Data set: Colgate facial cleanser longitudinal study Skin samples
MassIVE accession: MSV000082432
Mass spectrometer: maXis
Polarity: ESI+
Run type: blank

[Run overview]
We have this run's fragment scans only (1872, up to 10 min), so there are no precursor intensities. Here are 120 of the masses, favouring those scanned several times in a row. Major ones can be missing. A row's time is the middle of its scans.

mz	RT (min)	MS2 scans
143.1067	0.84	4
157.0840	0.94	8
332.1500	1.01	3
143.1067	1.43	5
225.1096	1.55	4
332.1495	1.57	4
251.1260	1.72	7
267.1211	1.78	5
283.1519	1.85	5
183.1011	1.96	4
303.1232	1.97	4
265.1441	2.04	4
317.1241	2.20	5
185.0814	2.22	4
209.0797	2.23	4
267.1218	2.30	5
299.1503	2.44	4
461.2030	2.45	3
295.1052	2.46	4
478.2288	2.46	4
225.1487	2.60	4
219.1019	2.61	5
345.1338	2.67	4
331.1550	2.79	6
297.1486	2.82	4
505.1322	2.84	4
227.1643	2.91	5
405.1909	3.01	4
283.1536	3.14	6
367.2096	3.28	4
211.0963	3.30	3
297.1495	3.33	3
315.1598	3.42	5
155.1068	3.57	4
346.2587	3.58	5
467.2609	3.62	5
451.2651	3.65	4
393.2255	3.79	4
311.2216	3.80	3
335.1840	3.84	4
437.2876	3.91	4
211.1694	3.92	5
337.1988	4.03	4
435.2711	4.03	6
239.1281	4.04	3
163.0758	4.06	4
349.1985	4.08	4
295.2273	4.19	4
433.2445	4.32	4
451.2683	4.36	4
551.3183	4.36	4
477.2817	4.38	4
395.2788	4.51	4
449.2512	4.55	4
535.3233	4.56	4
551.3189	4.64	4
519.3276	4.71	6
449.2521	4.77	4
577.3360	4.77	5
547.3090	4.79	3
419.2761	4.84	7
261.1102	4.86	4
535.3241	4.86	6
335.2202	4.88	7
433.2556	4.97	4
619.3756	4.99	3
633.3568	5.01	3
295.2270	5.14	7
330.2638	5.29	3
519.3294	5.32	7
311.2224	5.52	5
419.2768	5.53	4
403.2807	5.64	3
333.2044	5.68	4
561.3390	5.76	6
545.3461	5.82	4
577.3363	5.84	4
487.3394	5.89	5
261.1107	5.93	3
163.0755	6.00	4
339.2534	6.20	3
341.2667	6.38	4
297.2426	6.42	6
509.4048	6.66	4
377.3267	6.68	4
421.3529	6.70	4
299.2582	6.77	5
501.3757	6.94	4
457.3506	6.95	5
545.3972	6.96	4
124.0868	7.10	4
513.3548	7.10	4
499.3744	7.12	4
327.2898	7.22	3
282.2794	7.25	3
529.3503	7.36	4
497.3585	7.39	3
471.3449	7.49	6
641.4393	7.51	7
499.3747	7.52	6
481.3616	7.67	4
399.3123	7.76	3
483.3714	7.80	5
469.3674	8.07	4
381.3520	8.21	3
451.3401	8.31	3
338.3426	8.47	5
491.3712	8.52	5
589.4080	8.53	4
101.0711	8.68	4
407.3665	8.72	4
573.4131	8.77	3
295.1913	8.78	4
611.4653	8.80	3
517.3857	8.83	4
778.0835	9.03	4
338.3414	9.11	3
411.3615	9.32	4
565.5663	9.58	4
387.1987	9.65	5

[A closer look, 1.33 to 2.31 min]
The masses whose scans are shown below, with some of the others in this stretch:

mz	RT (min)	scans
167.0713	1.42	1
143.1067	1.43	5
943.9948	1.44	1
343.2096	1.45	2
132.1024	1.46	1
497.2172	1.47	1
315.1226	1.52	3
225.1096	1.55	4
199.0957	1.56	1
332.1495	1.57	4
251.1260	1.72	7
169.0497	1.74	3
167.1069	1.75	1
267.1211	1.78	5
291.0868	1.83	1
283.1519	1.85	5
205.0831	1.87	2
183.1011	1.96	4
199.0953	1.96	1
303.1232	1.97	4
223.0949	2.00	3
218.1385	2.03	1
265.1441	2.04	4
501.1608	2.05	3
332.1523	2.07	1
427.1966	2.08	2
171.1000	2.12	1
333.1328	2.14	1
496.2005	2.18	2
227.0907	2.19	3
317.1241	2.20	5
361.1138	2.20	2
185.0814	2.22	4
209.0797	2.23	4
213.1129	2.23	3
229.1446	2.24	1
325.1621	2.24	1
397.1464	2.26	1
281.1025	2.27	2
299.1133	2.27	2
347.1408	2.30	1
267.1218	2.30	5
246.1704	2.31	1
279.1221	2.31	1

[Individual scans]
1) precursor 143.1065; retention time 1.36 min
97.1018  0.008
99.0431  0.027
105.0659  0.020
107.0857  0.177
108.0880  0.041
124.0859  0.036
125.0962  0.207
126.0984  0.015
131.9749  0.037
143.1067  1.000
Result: Likely formula C8H14O2 ([M+H]+, ion C8H15O2+). Estimated probability 0.93.
Peaks:
143.1067: precursor
125.0962: C8H13O+ loss of H2O
107.0857: C8H11+ loss of 2 H2O
99.0431: C5H7O2+ loss of C3H8
97.1018: C7H13+ loss of CH2O2
Ranked candidates for C8H14O2 [M+H]+:
gamma-Octanolactone, CCCCC1CCC(=O)O1 0.29
2,2,5,5-tetramethyloxolan-3-one, CC1(C)CC(=O)C(C)(C)O1 0.04
other 0.67

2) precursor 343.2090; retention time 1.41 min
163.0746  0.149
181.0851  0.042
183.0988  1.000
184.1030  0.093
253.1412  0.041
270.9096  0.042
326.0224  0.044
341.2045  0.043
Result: Ion formula C16H32NaO6+; adduct and structure open. Estimated probability 0.97.
Peaks:
183.0988: C8H16NaO3+
181.0851: C10H13O3+
163.0746: C10H11O2+

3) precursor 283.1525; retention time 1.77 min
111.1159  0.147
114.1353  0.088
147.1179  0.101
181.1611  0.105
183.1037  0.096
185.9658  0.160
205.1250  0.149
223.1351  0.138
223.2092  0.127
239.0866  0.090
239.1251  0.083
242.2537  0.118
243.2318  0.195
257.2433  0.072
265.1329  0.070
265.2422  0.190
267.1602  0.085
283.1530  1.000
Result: Ion formula probably C15H23O5+. A better scan would help confirm this.

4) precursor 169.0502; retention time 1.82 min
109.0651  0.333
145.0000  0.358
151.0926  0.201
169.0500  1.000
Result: Ion formula probably C8H9O4+. A better scan would help confirm this.

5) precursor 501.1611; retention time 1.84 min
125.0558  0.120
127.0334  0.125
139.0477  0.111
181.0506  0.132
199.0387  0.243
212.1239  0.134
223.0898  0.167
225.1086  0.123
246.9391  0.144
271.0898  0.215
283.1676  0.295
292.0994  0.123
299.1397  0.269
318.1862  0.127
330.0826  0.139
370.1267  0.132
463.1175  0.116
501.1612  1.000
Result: Ion formula probably C20H30NaO13+. Another ion of the same compound would help confirm this.

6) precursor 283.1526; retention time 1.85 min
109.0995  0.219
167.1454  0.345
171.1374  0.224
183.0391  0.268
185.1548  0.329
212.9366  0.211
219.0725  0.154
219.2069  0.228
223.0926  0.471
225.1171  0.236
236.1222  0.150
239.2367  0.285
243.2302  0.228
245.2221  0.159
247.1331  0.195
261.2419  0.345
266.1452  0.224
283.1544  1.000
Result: Ion formula probably C15H23O5+. A better scan would help confirm this. Much of the strong signal is not assigned to this ion.

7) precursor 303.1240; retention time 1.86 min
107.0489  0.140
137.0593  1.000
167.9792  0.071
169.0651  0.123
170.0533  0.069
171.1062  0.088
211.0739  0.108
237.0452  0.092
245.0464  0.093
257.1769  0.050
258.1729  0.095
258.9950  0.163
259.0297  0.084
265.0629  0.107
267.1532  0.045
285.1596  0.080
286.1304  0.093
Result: Ion formula probably C17H19O5+. A better scan would help confirm this. Estimated probability 0.76.
Peaks:
211.0739: C14H11O2+ loss of C3H8O3
169.0651: C12H9O+
137.0593: C8H9O2+
107.0489: C7H7O+

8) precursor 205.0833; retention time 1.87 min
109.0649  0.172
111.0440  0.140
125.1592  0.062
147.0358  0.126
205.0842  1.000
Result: Likely formula C10H14O3 ([M+Na]+, ion C10H14NaO3+). Estimated probability 0.74.
Peaks:
205.0842: precursor
111.0440: C6H7O2+ loss of C4H7NaO
109.0649: C7H9O+ loss of C3H5NaO2
Ranked candidates for C10H14O3 [M+Na]+:
Hagemann's ester, CCOC(=O)C1CCC(=O)C=C1C 0.09
ethyl 6-methyl-2-oxocyclohex-3-ene-1-carboxylate, CCOC(=O)C1C(=O)C=CCC1C 0.03
other 0.88

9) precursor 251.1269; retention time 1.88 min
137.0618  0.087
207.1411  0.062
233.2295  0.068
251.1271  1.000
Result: Ion formula probably C12H20NaO4+. A better scan would help confirm this.

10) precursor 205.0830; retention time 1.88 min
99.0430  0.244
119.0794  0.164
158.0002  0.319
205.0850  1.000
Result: Ion formula probably C10H14NaO3+.

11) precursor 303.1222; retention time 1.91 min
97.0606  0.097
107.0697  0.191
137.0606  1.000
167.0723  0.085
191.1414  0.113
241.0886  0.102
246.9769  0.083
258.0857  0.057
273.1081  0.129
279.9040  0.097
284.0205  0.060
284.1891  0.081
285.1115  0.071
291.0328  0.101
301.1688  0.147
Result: Likely formula C17H18O5 ([M+H]+, ion C17H19O5+). Estimated probability 0.74.
Peaks:
285.1115: C17H17O4+ loss of H2O
137.0606: C8H9O2+
107.0697: C4H11O3+

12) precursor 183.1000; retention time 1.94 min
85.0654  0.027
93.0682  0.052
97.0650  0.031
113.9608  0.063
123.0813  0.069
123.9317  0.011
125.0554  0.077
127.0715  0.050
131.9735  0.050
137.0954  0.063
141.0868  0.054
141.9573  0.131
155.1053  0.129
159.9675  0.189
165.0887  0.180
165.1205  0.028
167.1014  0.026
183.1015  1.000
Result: Ion formula C10H15O3+; adduct and structure open. A better scan would help confirm this.

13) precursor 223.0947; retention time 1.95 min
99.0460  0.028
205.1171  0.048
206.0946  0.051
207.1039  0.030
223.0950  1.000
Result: Ion formula probably C10H16NaO4+. A better scan would help confirm this.

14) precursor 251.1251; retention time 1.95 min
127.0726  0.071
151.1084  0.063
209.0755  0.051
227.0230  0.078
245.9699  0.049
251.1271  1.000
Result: Ion formula probably C12H20NaO4+.

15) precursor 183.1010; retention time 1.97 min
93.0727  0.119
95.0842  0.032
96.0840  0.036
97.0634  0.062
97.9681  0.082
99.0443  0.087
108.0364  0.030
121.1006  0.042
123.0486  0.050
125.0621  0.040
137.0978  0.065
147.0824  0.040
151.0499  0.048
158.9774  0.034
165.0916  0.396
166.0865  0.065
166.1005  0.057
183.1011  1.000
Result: Likely formula C10H14O3 ([M+H]+, ion C10H15O3+). Estimated probability 0.83.
Peaks:
183.1011: precursor
165.0916: C10H13O2+ loss of H2O
121.1006: C9H13+ loss of CH2O3
99.0443: C5H7O2+ loss of C5H8O
97.0634: C6H9O+ loss of C4H6O2
95.0842: C7H11+ loss of C3H4O3

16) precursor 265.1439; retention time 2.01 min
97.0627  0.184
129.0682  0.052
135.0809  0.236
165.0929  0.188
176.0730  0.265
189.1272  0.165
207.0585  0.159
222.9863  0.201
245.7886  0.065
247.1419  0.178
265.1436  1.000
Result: Ion formula C15H21O4+; adduct and structure open. A better scan would help confirm this.

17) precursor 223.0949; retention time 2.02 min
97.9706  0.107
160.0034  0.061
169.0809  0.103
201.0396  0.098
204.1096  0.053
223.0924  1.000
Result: Ion formula probably C10H16NaO4+. A better scan would help confirm this.

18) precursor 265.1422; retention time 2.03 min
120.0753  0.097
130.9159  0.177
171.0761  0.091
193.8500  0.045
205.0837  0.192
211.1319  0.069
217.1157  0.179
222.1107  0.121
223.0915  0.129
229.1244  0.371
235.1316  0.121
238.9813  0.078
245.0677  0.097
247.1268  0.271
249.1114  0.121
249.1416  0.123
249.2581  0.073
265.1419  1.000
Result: Ion formula probably C15H21O4+.

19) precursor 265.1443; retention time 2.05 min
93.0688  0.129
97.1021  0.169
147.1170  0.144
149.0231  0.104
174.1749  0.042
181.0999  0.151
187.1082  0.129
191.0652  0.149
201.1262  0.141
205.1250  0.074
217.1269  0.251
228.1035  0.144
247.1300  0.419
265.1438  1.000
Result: Ion formula probably C15H21O4+.

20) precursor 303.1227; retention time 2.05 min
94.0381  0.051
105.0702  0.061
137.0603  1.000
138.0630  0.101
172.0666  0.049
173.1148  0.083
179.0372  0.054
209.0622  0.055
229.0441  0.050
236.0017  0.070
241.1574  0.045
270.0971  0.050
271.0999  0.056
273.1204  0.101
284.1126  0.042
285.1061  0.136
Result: Likely formula C17H18O5 ([M+H]+, ion C17H19O5+). A better scan would help confirm this. Estimated probability 0.77.
Peaks:
137.0603: C8H9O2+
105.0702: C8H9+

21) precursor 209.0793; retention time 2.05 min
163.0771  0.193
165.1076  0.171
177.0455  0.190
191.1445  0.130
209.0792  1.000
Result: Ion formula probably C11H13O4+. A better scan would help confirm this.

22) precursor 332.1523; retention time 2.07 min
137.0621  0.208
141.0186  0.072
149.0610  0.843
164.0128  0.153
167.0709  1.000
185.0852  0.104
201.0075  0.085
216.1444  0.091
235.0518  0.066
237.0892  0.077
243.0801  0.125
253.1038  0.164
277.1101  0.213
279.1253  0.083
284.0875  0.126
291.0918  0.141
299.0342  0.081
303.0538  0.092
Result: Ion formula probably C15H26NO5S+. A better scan would help confirm this.

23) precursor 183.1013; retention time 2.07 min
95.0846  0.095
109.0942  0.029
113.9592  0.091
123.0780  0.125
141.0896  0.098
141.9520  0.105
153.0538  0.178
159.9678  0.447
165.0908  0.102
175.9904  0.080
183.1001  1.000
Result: Ion formula probably C10H15O3+.

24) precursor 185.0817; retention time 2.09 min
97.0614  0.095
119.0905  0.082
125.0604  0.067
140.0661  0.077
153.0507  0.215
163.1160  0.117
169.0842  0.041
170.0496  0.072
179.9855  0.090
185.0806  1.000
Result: Ion formula C9H13O4+; adduct and structure open. A better scan would help confirm this.

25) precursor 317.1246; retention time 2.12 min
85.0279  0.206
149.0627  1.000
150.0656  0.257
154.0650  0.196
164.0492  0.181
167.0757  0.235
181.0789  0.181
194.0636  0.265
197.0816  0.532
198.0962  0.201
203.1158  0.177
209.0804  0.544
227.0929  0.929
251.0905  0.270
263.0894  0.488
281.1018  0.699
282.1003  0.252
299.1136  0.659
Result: Ion formula probably C14H21O8+. A better scan would help confirm this.

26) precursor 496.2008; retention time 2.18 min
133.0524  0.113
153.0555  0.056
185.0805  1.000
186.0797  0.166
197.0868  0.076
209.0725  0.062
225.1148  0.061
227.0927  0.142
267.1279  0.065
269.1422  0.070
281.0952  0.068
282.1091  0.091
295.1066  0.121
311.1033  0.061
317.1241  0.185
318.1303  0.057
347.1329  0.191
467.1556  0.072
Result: Likely formula C20H30O13 ([M+NH4]+, ion C20H34NO13+). Estimated probability 0.93.
Peaks:
347.1329: C15H23O9+
317.1241: C14H21O8+
227.0927: C11H15O5+
185.0805: C9H13O4+
153.0555: C8H9O3+

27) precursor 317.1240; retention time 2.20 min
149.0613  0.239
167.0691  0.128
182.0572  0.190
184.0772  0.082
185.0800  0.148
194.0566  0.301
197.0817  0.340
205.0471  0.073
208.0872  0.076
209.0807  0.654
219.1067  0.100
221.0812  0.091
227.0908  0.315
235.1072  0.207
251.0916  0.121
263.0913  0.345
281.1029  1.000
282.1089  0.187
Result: Likely formula C14H20O8 ([M+H]+, ion C14H21O8+). Estimated probability 0.94.
Peaks:
281.1029: C14H17O6+ loss of 2 H2O
263.0913: C14H15O5+ loss of 3 H2O
251.0916: C13H15O5+
227.0908: C11H15O5+ loss of C3H6O3
221.0812: C12H13O4+
209.0807: C11H13O4+
197.0817: C10H13O4+
185.0800: C9H13O4+
167.0691: C9H11O3+

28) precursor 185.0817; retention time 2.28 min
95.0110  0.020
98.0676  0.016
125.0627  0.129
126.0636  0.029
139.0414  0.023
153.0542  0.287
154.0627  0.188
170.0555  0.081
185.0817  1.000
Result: Ion formula C9H13O4+; adduct and structure open. Estimated probability 1.00.
Peaks:
185.0817: precursor
153.0542: C8H9O3+ loss of CH4O

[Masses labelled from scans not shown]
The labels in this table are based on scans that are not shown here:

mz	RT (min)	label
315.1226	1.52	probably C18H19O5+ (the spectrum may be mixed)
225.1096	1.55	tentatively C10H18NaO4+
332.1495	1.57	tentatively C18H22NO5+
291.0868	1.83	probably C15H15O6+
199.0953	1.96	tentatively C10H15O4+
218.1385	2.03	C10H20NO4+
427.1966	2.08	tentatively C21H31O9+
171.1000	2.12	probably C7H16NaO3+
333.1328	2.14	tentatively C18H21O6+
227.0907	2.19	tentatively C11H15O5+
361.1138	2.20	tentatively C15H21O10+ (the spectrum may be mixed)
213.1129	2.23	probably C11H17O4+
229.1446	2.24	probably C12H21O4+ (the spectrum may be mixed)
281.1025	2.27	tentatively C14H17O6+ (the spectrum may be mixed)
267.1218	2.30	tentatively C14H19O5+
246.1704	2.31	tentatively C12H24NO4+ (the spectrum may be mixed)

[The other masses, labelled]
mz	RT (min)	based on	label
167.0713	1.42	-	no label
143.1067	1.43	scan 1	probably C8H14O2 [M+H]+
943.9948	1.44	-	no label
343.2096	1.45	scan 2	C16H32NaO6+
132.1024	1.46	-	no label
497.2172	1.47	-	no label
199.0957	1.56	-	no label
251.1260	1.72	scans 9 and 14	tentatively C12H20NaO4+
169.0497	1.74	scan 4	tentatively C8H9O4+
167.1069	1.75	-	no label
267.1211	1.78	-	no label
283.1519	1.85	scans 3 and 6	tentatively C15H23O5+
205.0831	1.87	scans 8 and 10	probably C10H14O3 [M+Na]+
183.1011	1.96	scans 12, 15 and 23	probably C10H14O3 [M+H]+
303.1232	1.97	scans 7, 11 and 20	probably C17H18O5 [M+H]+
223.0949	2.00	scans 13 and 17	tentatively C10H16NaO4+
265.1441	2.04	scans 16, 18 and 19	probably C15H21O4+
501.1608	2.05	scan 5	tentatively C20H30NaO13+
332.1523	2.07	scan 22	tentatively C15H26NO5S+
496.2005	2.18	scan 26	probably C20H30O13 [M+NH4]+
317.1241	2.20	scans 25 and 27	probably C14H20O8 [M+H]+
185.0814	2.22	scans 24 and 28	probably C9H13O4+
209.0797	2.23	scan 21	tentatively C11H13O4+
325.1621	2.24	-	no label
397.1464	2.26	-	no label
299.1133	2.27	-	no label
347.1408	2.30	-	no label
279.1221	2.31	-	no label